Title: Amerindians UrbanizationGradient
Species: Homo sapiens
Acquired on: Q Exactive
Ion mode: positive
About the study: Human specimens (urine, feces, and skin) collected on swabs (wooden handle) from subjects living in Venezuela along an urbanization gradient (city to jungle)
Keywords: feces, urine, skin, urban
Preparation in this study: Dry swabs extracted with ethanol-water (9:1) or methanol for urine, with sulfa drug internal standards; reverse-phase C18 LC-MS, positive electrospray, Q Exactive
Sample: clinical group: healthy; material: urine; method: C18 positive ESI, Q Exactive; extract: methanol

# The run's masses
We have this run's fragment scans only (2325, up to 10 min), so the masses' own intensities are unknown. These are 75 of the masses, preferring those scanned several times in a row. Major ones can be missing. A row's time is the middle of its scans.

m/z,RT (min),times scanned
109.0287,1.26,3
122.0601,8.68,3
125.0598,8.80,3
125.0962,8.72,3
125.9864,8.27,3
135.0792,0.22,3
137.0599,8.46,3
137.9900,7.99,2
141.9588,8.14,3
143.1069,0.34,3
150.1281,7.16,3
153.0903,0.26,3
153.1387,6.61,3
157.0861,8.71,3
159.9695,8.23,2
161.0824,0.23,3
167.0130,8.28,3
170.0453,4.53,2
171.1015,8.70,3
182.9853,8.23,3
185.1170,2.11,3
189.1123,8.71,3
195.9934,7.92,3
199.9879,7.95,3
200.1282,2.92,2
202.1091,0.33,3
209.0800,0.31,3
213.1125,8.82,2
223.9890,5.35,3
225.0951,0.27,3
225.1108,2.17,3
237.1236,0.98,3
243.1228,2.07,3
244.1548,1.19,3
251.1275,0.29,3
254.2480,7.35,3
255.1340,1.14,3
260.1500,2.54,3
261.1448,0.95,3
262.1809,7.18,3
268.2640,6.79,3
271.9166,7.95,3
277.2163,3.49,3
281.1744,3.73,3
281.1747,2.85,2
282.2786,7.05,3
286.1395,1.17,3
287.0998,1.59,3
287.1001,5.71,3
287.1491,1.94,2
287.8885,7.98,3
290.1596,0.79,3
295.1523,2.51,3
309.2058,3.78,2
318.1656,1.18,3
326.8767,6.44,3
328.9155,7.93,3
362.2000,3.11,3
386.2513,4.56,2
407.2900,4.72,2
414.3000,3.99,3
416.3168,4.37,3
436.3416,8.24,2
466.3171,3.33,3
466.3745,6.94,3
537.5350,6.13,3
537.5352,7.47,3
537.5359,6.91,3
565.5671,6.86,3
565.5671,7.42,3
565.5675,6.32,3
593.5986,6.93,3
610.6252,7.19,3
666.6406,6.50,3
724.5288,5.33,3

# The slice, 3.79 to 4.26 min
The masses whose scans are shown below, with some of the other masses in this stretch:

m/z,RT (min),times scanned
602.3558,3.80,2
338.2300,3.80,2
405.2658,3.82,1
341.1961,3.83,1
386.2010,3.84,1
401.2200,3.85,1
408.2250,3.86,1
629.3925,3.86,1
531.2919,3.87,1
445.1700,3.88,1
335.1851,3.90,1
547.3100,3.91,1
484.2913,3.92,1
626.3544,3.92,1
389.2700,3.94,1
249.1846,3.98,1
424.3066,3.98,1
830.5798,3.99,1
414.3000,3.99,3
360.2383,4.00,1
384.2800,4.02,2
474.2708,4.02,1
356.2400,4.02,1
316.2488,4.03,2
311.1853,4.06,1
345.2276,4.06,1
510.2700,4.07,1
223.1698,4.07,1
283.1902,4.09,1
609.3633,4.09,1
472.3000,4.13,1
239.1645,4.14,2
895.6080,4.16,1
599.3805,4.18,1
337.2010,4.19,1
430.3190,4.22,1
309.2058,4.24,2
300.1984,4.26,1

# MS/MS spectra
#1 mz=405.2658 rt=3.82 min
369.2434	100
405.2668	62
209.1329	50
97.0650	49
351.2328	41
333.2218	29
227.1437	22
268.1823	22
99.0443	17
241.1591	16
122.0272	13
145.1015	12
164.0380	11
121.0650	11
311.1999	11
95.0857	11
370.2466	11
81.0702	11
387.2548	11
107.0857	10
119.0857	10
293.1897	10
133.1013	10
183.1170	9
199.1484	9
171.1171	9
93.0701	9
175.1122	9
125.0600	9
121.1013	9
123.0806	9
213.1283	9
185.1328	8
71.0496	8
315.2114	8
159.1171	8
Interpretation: [M+H]+ of C24H36O5; a weak lead is 7alpha,12alpha-dihydroxy-3-oxochol-4-en-24-oate, CC(CCC(=O)O)C1CCC2C3C(O)CC4=CC(=O)CCC4(C)C3CC(O)C12C or something close to it. (p = 0.51). Class: Steroids and steroid derivatives.
Annotated peaks:
- m/z 71.0496 C4H7O+
- m/z 81.0702 C6H9+
- m/z 93.0701 C7H9+
- m/z 95.0857 C7H11+
- m/z 97.0650 C6H9O+
- m/z 99.0443 C5H7O2+
- m/z 107.0857 C8H11+
- m/z 119.0857 C9H11+
- m/z 121.0650 C8H9O+
- m/z 121.1013 C9H13+
- m/z 123.0806 C8H11O+
- m/z 125.0600 C7H9O2+
- m/z 133.1013 C10H13+
- m/z 145.1015 C11H13+
- m/z 159.1171 C12H15+
- m/z 171.1171 C13H15+
- m/z 175.1122 C12H15O+
- m/z 183.1170 C14H15+
- m/z 185.1328 C14H17+
- m/z 199.1484 C15H19+
- m/z 209.1329 C16H17+
- m/z 213.1283 C15H17O+ (C9H20O4 lost)
- m/z 227.1437 C16H19O+ (C8H18O4 lost)
- m/z 241.1591 C17H21O+ (C7H16O4 lost)
- m/z 268.1823 C19H24O+•
- m/z 293.1897 C21H25O+
- m/z 311.1999 C21H27O2+
- m/z 315.2114 C24H27+
- m/z 333.2218 C24H29O+
- m/z 351.2328 C24H31O2+ (3 H2O lost)
- m/z 369.2434 C24H33O3+ (2 H2O lost)
- m/z 387.2548 C24H35O4+ (H2O lost)
- m/z 405.2668 precursor
Chance of each structure for C24H36O5 [M+H]+:
- 7alpha,12alpha-dihydroxy-3-oxochol-4-en-24-oate, CC(CCC(=O)O)C1CCC2C3C(O)CC4=CC(=O)CCC4(C)C3CC(O)C12C 36%
- 3alpha,12alpha-Dihydroxy-6-oxo-5beta-chol-7-en-24-oic Acid, CC(CCC(=O)O)C1CCC2C3=CC(=O)C4CC(O)CCC4(C)C3CC(O)C21C 12%
- something else 52%

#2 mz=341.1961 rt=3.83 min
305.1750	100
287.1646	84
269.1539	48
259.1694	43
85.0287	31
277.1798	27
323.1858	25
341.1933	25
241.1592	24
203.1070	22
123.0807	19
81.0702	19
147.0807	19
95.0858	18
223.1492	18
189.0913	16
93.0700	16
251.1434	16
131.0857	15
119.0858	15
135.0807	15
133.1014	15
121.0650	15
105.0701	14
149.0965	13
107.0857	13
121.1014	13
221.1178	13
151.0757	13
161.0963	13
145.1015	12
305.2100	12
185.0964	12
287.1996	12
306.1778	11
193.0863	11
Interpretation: Likely formula C18H28O6 ([M+H]+, ion C18H29O6+). (p = 0.74).
Annotated peaks:
- m/z 81.0702 C6H9+
- m/z 85.0287 C4H5O2+
- m/z 93.0700 C7H9+
- m/z 95.0858 C7H11+
- m/z 105.0701 C8H9+
- m/z 107.0857 C8H11+
- m/z 119.0858 C9H11+
- m/z 121.0650 C8H9O+
- m/z 121.1014 C9H13+
- m/z 123.0807 C8H11O+
- m/z 131.0857 C10H11+
- m/z 133.1014 C10H13+
- m/z 135.0807 C9H11O+
- m/z 145.1015 C11H13+ (C7H16O6 lost)
- m/z 147.0807 C10H11O+ (C8H18O5 lost)
- m/z 149.0965 C10H13O+ (C8H16O5 lost)
- m/z 151.0757 C9H11O2+ (C9H18O4 lost)
- m/z 161.0963 C11H13O+ (C7H16O5 lost)
- m/z 185.0964 C13H13O+
- m/z 193.0863 C11H13O3+ (C7H16O3 lost)
- m/z 221.1178 C13H17O3+ (C5H12O3 lost)
- m/z 223.1492 C17H19+
- m/z 241.1592 C17H21O+
- m/z 251.1434 C18H19O+
- m/z 259.1694 C17H23O2+
- m/z 269.1539 C18H21O2+
- m/z 277.1798 C17H25O3+ (CH2O2 + H2O lost)
- m/z 287.1646 C18H23O3+ (3 H2O lost)
- m/z 305.1750 C18H25O4+ (2 H2O lost)
- m/z 323.1858 C18H27O5+ (H2O lost)
- m/z 341.1933 precursor

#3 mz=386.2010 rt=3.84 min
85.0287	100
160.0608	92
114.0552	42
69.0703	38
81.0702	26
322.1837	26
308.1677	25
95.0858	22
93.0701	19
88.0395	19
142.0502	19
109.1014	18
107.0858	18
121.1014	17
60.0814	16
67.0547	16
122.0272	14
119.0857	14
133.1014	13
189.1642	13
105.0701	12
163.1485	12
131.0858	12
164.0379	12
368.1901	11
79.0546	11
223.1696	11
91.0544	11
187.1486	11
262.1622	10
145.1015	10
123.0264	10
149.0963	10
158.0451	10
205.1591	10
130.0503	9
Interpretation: Ion formula probably C19H32NO5S+. (p = 0.81).
Annotated peaks:
- m/z 60.0814 C3H10N+
- m/z 67.0547 C5H7+
- m/z 69.0703 C5H9+
- m/z 79.0546 C6H7+
- m/z 81.0702 C6H9+
- m/z 85.0287 C4H5O2+
- m/z 88.0395 C3H6NO2+
- m/z 91.0544 C7H7+
- m/z 93.0701 C7H9+
- m/z 95.0858 C7H11+
- m/z 105.0701 C8H9+
- m/z 107.0858 C8H11+
- m/z 109.1014 C8H13+
- m/z 114.0552 C5H8NO2+
- m/z 119.0857 C9H11+
- m/z 121.1014 C9H13+
- m/z 122.0272 C3H8NO2S+
- m/z 123.0264 C7H7S+
- m/z 130.0503 C5H8NO3+
- m/z 131.0858 C10H11+
- m/z 133.1014 C10H13+
- m/z 142.0502 C6H8NO3+
- m/z 145.1015 C11H13+
- m/z 149.0963 C10H13O+
- m/z 158.0451 C6H8NO4+
- m/z 160.0608 C6H10NO4+
- m/z 163.1485 C12H19+
- m/z 164.0379 C5H10NO3S+
- m/z 187.1486 C14H19+ (C5H13NO5S lost)
- m/z 189.1642 C14H21+ (C5H11NO5S lost)
- m/z 205.1591 C14H21O+ (C5H11NO4S lost)
- m/z 223.1696 C14H23O2+ (C5H9NO3S lost)
- m/z 262.1622 C16H24NS+ (C3H8O5 lost)
- m/z 308.1677 C17H26NO2S+ (C2H6O3 lost)
- m/z 322.1837 C18H28NO2S+ (CH2O2 + H2O lost)
- m/z 368.1901 C19H30NO4S+ (H2O lost)

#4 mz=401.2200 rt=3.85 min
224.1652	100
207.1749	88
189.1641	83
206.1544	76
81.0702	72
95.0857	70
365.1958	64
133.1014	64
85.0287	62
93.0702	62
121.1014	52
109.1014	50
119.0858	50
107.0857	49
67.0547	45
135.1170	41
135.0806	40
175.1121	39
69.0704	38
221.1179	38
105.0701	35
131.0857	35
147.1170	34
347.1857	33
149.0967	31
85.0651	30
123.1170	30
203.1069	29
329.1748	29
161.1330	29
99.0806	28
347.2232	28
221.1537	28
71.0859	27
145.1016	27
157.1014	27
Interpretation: Ion formula probably C20H33O8+. A better scan would help confirm this. (p = 0.85).
Annotated peaks:
- m/z 67.0547 C5H7+
- m/z 69.0704 C5H9+
- m/z 71.0859 C5H11+
- m/z 81.0702 C6H9+
- m/z 85.0287 C4H5O2+
- m/z 85.0651 C5H9O+
- m/z 93.0702 C7H9+
- m/z 95.0857 C7H11+
- m/z 99.0806 C6H11O+
- m/z 105.0701 C8H9+
- m/z 107.0857 C8H11+
- m/z 109.1014 C8H13+
- m/z 119.0858 C9H11+
- m/z 121.1014 C9H13+
- m/z 123.1170 C9H15+
- m/z 131.0857 C10H11+
- m/z 133.1014 C10H13+
- m/z 135.0806 C9H11O+
- m/z 135.1170 C10H15+
- m/z 145.1016 C11H13+
- m/z 147.1170 C11H15+
- m/z 149.0967 C10H13O+
- m/z 157.1014 C12H13+
- m/z 161.1330 C12H17+
- m/z 175.1121 C12H15O+
- m/z 189.1641 C14H21+
- m/z 203.1069 C13H15O2+
- m/z 207.1749 C14H23O+ (C6H10O7 lost)
- m/z 221.1179 C13H17O3+ (C7H16O5 lost)
- m/z 221.1537 C14H21O2+ (C6H12O6 lost)
- m/z 329.1748 C20H25O4+
- m/z 347.1857 C20H27O5+ (3 H2O lost)
- m/z 365.1958 C20H29O6+ (2 H2O lost)
Chance of each structure for C20H32O8 [M+H]+:
- CCCCCC(O)C=CC1OOC(C=CC(O)CCCC(=O)O)C2CC1OO2 13%
- Ryanodol, CC1CCC2(O)C3(C)CC4(O)OC2(C1O)C1(O)C3(O)C(O)C(O)(C(C)C)C41C 8%
- CCCCCC(O)C=CC1OC(O)(C(=O)C=CC(O)CCCC(=O)O)CC1O 3%
- something else 76%

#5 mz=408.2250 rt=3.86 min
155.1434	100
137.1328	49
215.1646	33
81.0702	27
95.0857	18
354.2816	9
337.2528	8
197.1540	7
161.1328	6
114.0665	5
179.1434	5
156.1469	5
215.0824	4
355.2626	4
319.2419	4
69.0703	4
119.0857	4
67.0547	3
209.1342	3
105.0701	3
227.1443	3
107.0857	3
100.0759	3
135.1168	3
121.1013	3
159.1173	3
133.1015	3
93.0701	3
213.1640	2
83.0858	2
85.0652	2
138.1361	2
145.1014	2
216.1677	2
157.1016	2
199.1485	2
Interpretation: Likely formula C18H30O9 ([M+NH4]+, ion C18H34NO9+). (p = 0.80).
Annotated peaks:
- m/z 81.0702 C6H9+
- m/z 95.0857 C7H11+
- m/z 137.1328 C10H17+
- m/z 155.1434 C10H19O+
- m/z 161.1328 C12H17+
- m/z 179.1434 C12H19O+
- m/z 197.1540 C12H21O2+
- m/z 215.1646 C12H23O3+ (C6H11NO6 lost)

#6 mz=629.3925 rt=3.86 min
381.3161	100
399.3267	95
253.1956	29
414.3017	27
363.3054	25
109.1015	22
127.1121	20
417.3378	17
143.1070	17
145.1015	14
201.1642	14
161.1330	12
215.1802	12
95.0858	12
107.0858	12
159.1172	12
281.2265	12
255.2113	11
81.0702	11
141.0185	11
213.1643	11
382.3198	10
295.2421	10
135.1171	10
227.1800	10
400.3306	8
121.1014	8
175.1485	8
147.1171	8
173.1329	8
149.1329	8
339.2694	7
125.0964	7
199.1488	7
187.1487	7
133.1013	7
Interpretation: Likely formula C33H56O11 ([M+H]+, ion C33H57O11+). (p = 0.93).
Annotated peaks:
- m/z 81.0702 C6H9+
- m/z 95.0858 C7H11+
- m/z 107.0858 C8H11+
- m/z 109.1015 C8H13+
- m/z 121.1014 C9H13+
- m/z 125.0964 C8H13O+
- m/z 127.1121 C8H15O+
- m/z 133.1013 C10H13+
- m/z 135.1171 C10H15+
- m/z 141.0185 C6H5O4+
- m/z 143.1070 C8H15O2+
- m/z 145.1015 C11H13+
- m/z 147.1171 C11H15+
- m/z 149.1329 C11H17+
- m/z 159.1172 C12H15+
- m/z 161.1330 C12H17+
- m/z 173.1329 C13H17+
- m/z 175.1485 C13H19+
- m/z 187.1487 C14H19+
- m/z 199.1488 C15H19+
- m/z 201.1642 C15H21+
- m/z 213.1643 C16H21+
- m/z 215.1802 C16H23+
- m/z 227.1800 C17H23+
- m/z 253.1956 C19H25+
- m/z 255.2113 C19H27+
- m/z 281.2265 C21H29+
- m/z 295.2421 C22H31+
- m/z 339.2694 C24H35O+
- m/z 399.3267 C27H43O2+
- m/z 417.3378 C27H45O3+

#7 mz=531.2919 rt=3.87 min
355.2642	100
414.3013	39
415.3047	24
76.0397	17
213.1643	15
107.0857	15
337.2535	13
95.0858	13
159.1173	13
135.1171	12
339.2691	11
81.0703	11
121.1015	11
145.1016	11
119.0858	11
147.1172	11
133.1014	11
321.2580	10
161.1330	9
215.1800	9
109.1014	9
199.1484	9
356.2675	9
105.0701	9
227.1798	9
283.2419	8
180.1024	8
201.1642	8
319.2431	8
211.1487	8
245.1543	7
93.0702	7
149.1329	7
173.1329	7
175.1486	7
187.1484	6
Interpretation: Likely formula C30H46O10 ([M+H-2H2O]+, ion C30H43O8+). (p = 0.74).
Annotated peaks:
- m/z 81.0703 C6H9+
- m/z 93.0702 C7H9+
- m/z 95.0858 C7H11+
- m/z 105.0701 C8H9+
- m/z 107.0857 C8H11+
- m/z 109.1014 C8H13+
- m/z 119.0858 C9H11+
- m/z 121.1015 C9H13+
- m/z 133.1014 C10H13+
- m/z 135.1171 C10H15+
- m/z 145.1016 C11H13+
- m/z 147.1172 C11H15+
- m/z 149.1329 C11H17+
- m/z 159.1173 C12H15+
- m/z 161.1330 C12H17+
- m/z 173.1329 C13H17+
- m/z 175.1486 C13H19+
- m/z 187.1484 C14H19+
- m/z 199.1484 C15H19+
- m/z 201.1642 C15H21+
- m/z 211.1487 C16H19+
- m/z 213.1643 C16H21+
- m/z 215.1800 C16H23+
- m/z 227.1798 C17H23+
- m/z 245.1543 C16H21O2+
- m/z 283.2419 C21H31+
- m/z 319.2431 C24H31+
- m/z 321.2580 C24H33+
- m/z 337.2535 C24H33O+ (C6H10O7 lost)
- m/z 339.2691 C24H35O+ (C6H8O7 lost)
- m/z 355.2642 C24H35O2+ (C6H8O6 lost)

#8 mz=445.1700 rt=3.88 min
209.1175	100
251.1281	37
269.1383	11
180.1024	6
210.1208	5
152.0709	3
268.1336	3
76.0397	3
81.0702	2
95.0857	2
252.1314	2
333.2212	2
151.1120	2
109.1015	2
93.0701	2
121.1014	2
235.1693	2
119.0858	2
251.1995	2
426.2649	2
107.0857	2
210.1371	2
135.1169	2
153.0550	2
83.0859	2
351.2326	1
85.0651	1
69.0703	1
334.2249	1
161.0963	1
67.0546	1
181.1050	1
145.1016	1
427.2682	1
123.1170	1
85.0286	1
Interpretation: Likely formula C20H28O11 ([M+H]+, ion C20H29O11+). (p = 0.88).
Annotated peaks:
- m/z 209.1175 C12H17O3+
- m/z 251.1281 C14H19O4+ (C6H10O7 lost)
- m/z 269.1383 C14H21O5+ (C6H8O6 lost)
Chance of each structure for C20H28O11 [M+H]+:
- CCCCCc1oc(CCC(=O)OC2OC(C(=O)O)C(O)C(O)C2O)c(C(=O)O)c1C (in silico) 11%
- something else 89%

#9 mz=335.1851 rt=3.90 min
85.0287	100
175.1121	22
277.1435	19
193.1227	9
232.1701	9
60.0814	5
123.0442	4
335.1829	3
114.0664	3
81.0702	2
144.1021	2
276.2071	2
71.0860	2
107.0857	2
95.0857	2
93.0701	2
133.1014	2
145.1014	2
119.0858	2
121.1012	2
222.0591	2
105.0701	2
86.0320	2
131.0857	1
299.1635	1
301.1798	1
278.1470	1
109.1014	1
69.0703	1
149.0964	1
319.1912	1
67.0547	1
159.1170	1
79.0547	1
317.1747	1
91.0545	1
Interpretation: Ion formula probably C19H27O5+. (p = 0.80).
Annotated peaks:
- m/z 85.0287 C4H5O2+
- m/z 123.0442 C7H7O2+
- m/z 175.1121 C12H15O+ (C7H12O4 lost)
- m/z 193.1227 C12H17O2+ (C7H10O3 lost)
- m/z 277.1435 C16H21O4+ (C3H6O lost)
- m/z 335.1829 precursor

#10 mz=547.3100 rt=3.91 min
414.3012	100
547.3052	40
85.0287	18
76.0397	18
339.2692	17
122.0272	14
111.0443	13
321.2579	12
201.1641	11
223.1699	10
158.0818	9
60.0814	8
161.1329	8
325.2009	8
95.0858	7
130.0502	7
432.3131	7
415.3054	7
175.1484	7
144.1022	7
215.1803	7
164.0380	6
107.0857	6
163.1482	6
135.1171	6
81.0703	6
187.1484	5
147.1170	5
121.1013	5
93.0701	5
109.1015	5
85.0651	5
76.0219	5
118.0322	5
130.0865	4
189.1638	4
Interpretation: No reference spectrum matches. Formula: undetermined. Fragments with one fitting formula: 163.1482 C12H19+, 161.1329 C12H17+, 158.0818 C7H12NO3+, 147.1170 C11H15+, 135.1171 C10H15+, 130.0502 C5H8NO3+, 111.0443 C6H7O2+, 107.0857 C8H11+, 95.0858 C7H11+, 85.0287 C4H5O2+, 81.0703 C6H9+, 76.0397 C2H6NO2+, 60.0814 C3H10N+. Often a marker: 85.0287 (the acylcarnitine marker); isomers are possible.

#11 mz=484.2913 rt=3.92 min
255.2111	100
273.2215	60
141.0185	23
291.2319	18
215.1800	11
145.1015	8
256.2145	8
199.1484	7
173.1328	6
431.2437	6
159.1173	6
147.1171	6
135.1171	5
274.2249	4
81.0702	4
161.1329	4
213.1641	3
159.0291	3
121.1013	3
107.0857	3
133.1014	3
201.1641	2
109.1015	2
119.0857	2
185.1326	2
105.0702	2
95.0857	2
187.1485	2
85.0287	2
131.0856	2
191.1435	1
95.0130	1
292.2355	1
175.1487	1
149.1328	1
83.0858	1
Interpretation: Likely Androsterone glucuronide, CC12CCC3C(CCC4CC(OC5OC(C(=O)O)C(O)C(O)C5O)CCC43C)C1CCC2=O or a close isomer (C25H38O8, [M+NH4]+). (p = 0.75).
Annotated peaks:
- m/z 135.1171 C10H15+
- m/z 141.0185 C6H5O4+
- m/z 145.1015 C11H13+
- m/z 147.1171 C11H15+
- m/z 159.1173 C12H15+
- m/z 173.1328 C13H17+
- m/z 199.1484 C15H19+
- m/z 215.1800 C16H23+
- m/z 255.2111 C19H27+
- m/z 273.2215 C19H29O+
- m/z 291.2319 C19H31O2+ (C6H11NO6 lost)
- m/z 431.2437 C25H35O6+ (2 H2O + NH3 lost)

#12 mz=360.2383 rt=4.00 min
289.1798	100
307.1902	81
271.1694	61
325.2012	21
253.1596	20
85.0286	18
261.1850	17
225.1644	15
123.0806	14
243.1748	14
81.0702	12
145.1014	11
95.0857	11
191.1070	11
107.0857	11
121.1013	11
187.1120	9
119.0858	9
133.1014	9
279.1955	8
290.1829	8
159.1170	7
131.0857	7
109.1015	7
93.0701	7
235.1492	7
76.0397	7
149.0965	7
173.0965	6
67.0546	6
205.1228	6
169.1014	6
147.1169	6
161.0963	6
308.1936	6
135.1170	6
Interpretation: Likely formula C18H30O6 ([M+NH4]+, ion C18H34NO6+). (p = 0.81).
Annotated peaks:
- m/z 67.0546 C5H7+
- m/z 81.0702 C6H9+
- m/z 85.0286 C4H5O2+
- m/z 93.0701 C7H9+
- m/z 95.0857 C7H11+
- m/z 107.0857 C8H11+
- m/z 109.1015 C8H13+
- m/z 119.0858 C9H11+
- m/z 121.1013 C9H13+
- m/z 123.0806 C8H11O+
- m/z 131.0857 C10H11+
- m/z 133.1014 C10H13+
- m/z 135.1170 C10H15+
- m/z 145.1014 C11H13+
- m/z 147.1169 C11H15+
- m/z 149.0965 C10H13O+
- m/z 159.1170 C12H15+
- m/z 161.0963 C11H13O+
- m/z 169.1014 C13H13+
- m/z 173.0965 C12H13O+
- m/z 187.1120 C13H15O+
- m/z 191.1070 C12H15O2+
- m/z 225.1644 C17H21+
- m/z 243.1748 C17H23O+
- m/z 261.1850 C17H25O2+
- m/z 271.1694 C18H23O2+
- m/z 279.1955 C17H27O3+
- m/z 289.1798 C18H25O3+
- m/z 307.1902 C18H27O4+ (2 H2O + NH3 lost)
- m/z 325.2012 C18H29O5+ (H2O + NH3 lost)

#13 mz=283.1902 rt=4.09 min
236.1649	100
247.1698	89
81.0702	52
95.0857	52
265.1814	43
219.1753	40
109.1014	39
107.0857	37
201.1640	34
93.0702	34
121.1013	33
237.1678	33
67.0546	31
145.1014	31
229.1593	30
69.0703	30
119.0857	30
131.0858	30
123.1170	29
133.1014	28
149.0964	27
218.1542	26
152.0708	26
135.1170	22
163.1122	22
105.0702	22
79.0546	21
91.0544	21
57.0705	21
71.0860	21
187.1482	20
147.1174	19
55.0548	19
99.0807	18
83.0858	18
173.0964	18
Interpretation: Composition C16H27O4+; not identified further. (p = 1.00).
Annotated peaks:
- m/z 55.0548 C4H7+
- m/z 57.0705 C4H9+
- m/z 67.0546 C5H7+
- m/z 69.0703 C5H9+
- m/z 71.0860 C5H11+
- m/z 79.0546 C6H7+
- m/z 81.0702 C6H9+
- m/z 83.0858 C6H11+
- m/z 91.0544 C7H7+ (C9H20O4 lost)
- m/z 93.0702 C7H9+ (C9H18O4 lost)
- m/z 95.0857 C7H11+ (C9H16O4 lost)
- m/z 99.0807 C6H11O+ (C10H16O3 lost)
- m/z 105.0702 C8H9+ (C8H18O4 lost)
- m/z 107.0857 C8H11+ (C8H16O4 lost)
- m/z 109.1014 C8H13+ (C8H14O4 lost)
- m/z 119.0857 C9H11+ (C7H16O4 lost)
- m/z 121.1013 C9H13+ (C7H14O4 lost)
- m/z 123.1170 C9H15+ (C7H12O4 lost)
- m/z 131.0858 C10H11+
- m/z 133.1014 C10H13+ (C6H14O4 lost)
- m/z 135.1170 C10H15+ (C6H12O4 lost)
- m/z 145.1014 C11H13+
- m/z 147.1174 C11H15+ (C5H12O4 lost)
- m/z 149.0964 C10H13O+ (C6H14O3 lost)
- m/z 163.1122 C11H15O+ (C5H12O3 lost)
- m/z 187.1482 C14H19+
- m/z 201.1640 C15H21+
- m/z 219.1753 C15H23O+ (CH2O2 + H2O lost)
- m/z 229.1593 C16H21O+ (3 H2O lost)
- m/z 247.1698 C16H23O2+ (2 H2O lost)
- m/z 265.1814 C16H25O3+ (H2O lost)

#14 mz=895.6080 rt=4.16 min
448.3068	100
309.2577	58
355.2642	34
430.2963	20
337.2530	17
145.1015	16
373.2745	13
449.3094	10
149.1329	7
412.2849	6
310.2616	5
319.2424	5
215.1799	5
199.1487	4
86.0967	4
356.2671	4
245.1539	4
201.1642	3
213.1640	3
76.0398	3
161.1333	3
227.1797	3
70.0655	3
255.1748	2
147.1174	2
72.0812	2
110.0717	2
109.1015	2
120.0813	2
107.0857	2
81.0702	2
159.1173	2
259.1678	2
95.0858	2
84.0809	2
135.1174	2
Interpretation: Ion formula probably C52H83N2O10+. (p = 0.89). Class: Steroids and steroid derivatives.
Annotated peaks:
- m/z 145.1015 C11H13+
- m/z 149.1329 C11H17+
- m/z 215.1799 C16H23+
- m/z 309.2577 C23H33+
- m/z 319.2424 C24H31+
- m/z 337.2530 C24H33O+
- m/z 355.2642 C24H35O2+
- m/z 373.2745 C24H37O3+
- m/z 412.2849 C26H38NO3+
- m/z 430.2963 C26H40NO4+
- m/z 448.3068 C26H42NO5+

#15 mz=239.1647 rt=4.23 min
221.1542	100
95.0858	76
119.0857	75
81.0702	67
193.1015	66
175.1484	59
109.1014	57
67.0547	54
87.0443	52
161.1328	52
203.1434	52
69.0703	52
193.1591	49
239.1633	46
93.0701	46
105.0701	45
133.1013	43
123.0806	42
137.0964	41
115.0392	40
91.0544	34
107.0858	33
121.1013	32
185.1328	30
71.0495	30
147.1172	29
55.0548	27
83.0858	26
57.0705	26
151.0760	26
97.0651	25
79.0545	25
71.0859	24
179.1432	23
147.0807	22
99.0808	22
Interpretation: Composition C14H23O3+; not identified further. (p = 1.00).
Annotated peaks:
- m/z 55.0548 C4H7+ (C10H16O3 lost)
- m/z 57.0705 C4H9+ (C10H14O3 lost)
- m/z 67.0547 C5H7+ (C9H16O3 lost)
- m/z 69.0703 C5H9+ (C9H14O3 lost)
- m/z 71.0495 C4H7O+ (C10H16O2 lost)
- m/z 71.0859 C5H11+ (C9H12O3 lost)
- m/z 79.0545 C6H7+ (C8H16O3 lost)
- m/z 81.0702 C6H9+ (C8H14O3 lost)
- m/z 83.0858 C6H11+ (C8H12O3 lost)
- m/z 87.0443 C4H7O2+ (C10H16O lost)
- m/z 91.0544 C7H7+ (C7H16O3 lost)
- m/z 93.0701 C7H9+ (C7H14O3 lost)
- m/z 95.0858 C7H11+ (C7H12O3 lost)
- m/z 97.0651 C6H9O+ (C8H14O2 lost)
- m/z 99.0808 C6H11O+ (C8H12O2 lost)
- m/z 105.0701 C8H9+ (C6H14O3 lost)
- m/z 107.0858 C8H11+ (C6H12O3 lost)
- m/z 109.1014 C8H13+ (C6H10O3 lost)
- m/z 115.0392 C5H7O3+ (C9H16 lost)
- m/z 119.0857 C9H11+ (C5H12O3 lost)
- m/z 121.1013 C9H13+ (C5H10O3 lost)
- m/z 123.0806 C8H11O+ (C6H12O2 lost)
- m/z 133.1013 C10H13+ (C4H10O3 lost)
- m/z 137.0964 C9H13O+ (C5H10O2 lost)
- m/z 147.1172 C11H15+ (C3H8O3 lost)
- m/z 151.0760 C9H11O2+ (C5H12O lost)
- m/z 161.1328 C12H17+ (C2H6O3 lost)
- m/z 175.1484 C13H19+ (CH2O2 + H2O lost)
- m/z 179.1432 C12H19O+ (C2H4O2 lost)
- m/z 185.1328 C14H17+ (3 H2O lost)
- m/z 193.1591 C13H21O+ (CH2O2 lost)
- m/z 203.1434 C14H19O+ (2 H2O lost)
- m/z 221.1542 C14H21O2+ (H2O lost)
- m/z 239.1633 precursor

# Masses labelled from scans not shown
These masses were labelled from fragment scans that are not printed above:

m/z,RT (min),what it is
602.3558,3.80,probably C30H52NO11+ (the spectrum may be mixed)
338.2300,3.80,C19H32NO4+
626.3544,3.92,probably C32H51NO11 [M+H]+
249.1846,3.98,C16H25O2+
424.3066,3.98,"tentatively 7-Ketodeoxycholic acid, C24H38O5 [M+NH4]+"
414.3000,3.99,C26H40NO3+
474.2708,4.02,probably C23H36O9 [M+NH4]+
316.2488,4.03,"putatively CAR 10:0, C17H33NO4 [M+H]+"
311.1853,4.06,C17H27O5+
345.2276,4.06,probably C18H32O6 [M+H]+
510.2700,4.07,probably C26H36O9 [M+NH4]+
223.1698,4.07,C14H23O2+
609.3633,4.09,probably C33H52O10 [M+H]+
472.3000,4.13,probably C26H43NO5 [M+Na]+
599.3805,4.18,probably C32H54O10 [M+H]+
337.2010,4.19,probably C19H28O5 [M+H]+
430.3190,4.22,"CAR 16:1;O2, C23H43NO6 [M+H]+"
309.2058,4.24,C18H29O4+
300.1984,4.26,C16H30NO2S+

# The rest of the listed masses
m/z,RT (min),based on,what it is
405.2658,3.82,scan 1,"tentatively 7alpha,12alpha-dihydroxy-3-oxochol-4-en-24-oate or an isomer, C24H36O5 [M+H]+"
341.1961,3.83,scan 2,probably C18H28O6 [M+H]+
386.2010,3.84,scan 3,tentatively C19H32NO5S+
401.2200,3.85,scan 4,tentatively C20H33O8+
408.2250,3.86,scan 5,probably C18H30O9 [M+NH4]+
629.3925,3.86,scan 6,probably C33H56O11 [M+H]+
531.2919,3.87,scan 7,probably C30H46O10 [M+H-2H2O]+
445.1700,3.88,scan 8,probably C20H28O11 [M+H]+
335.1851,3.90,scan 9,tentatively C19H27O5+
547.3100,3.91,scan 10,not assigned
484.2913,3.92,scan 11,"likely Androsterone glucuronide or an isomer, C25H38O8 [M+NH4]+"
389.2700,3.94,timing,probably [M+H-H2O]+ of the molecule that gives 424.3066 (tentatively 7-Ketodeoxycholic acid)
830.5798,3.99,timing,probably [2M+NH4]+ of the molecule that gives 424.3066 (tentatively 7-Ketodeoxycholic acid)
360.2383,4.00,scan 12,probably C18H30O6 [M+NH4]+
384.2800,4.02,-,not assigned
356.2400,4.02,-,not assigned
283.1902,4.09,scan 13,C16H27O4+
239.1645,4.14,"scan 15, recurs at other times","C14H23O3+ (perhaps background, or a peak's tail)"
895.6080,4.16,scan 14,tentatively C52H83N2O10+

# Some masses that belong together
- At 3.98 min, 3 masses probably come from one molecule, tentatively 7-Ketodeoxycholic acid (C24H38O5): 424.3066 [M+NH4]+, 389.2700 [M+H-H2O]+ and 830.5798 [2M+NH4]+.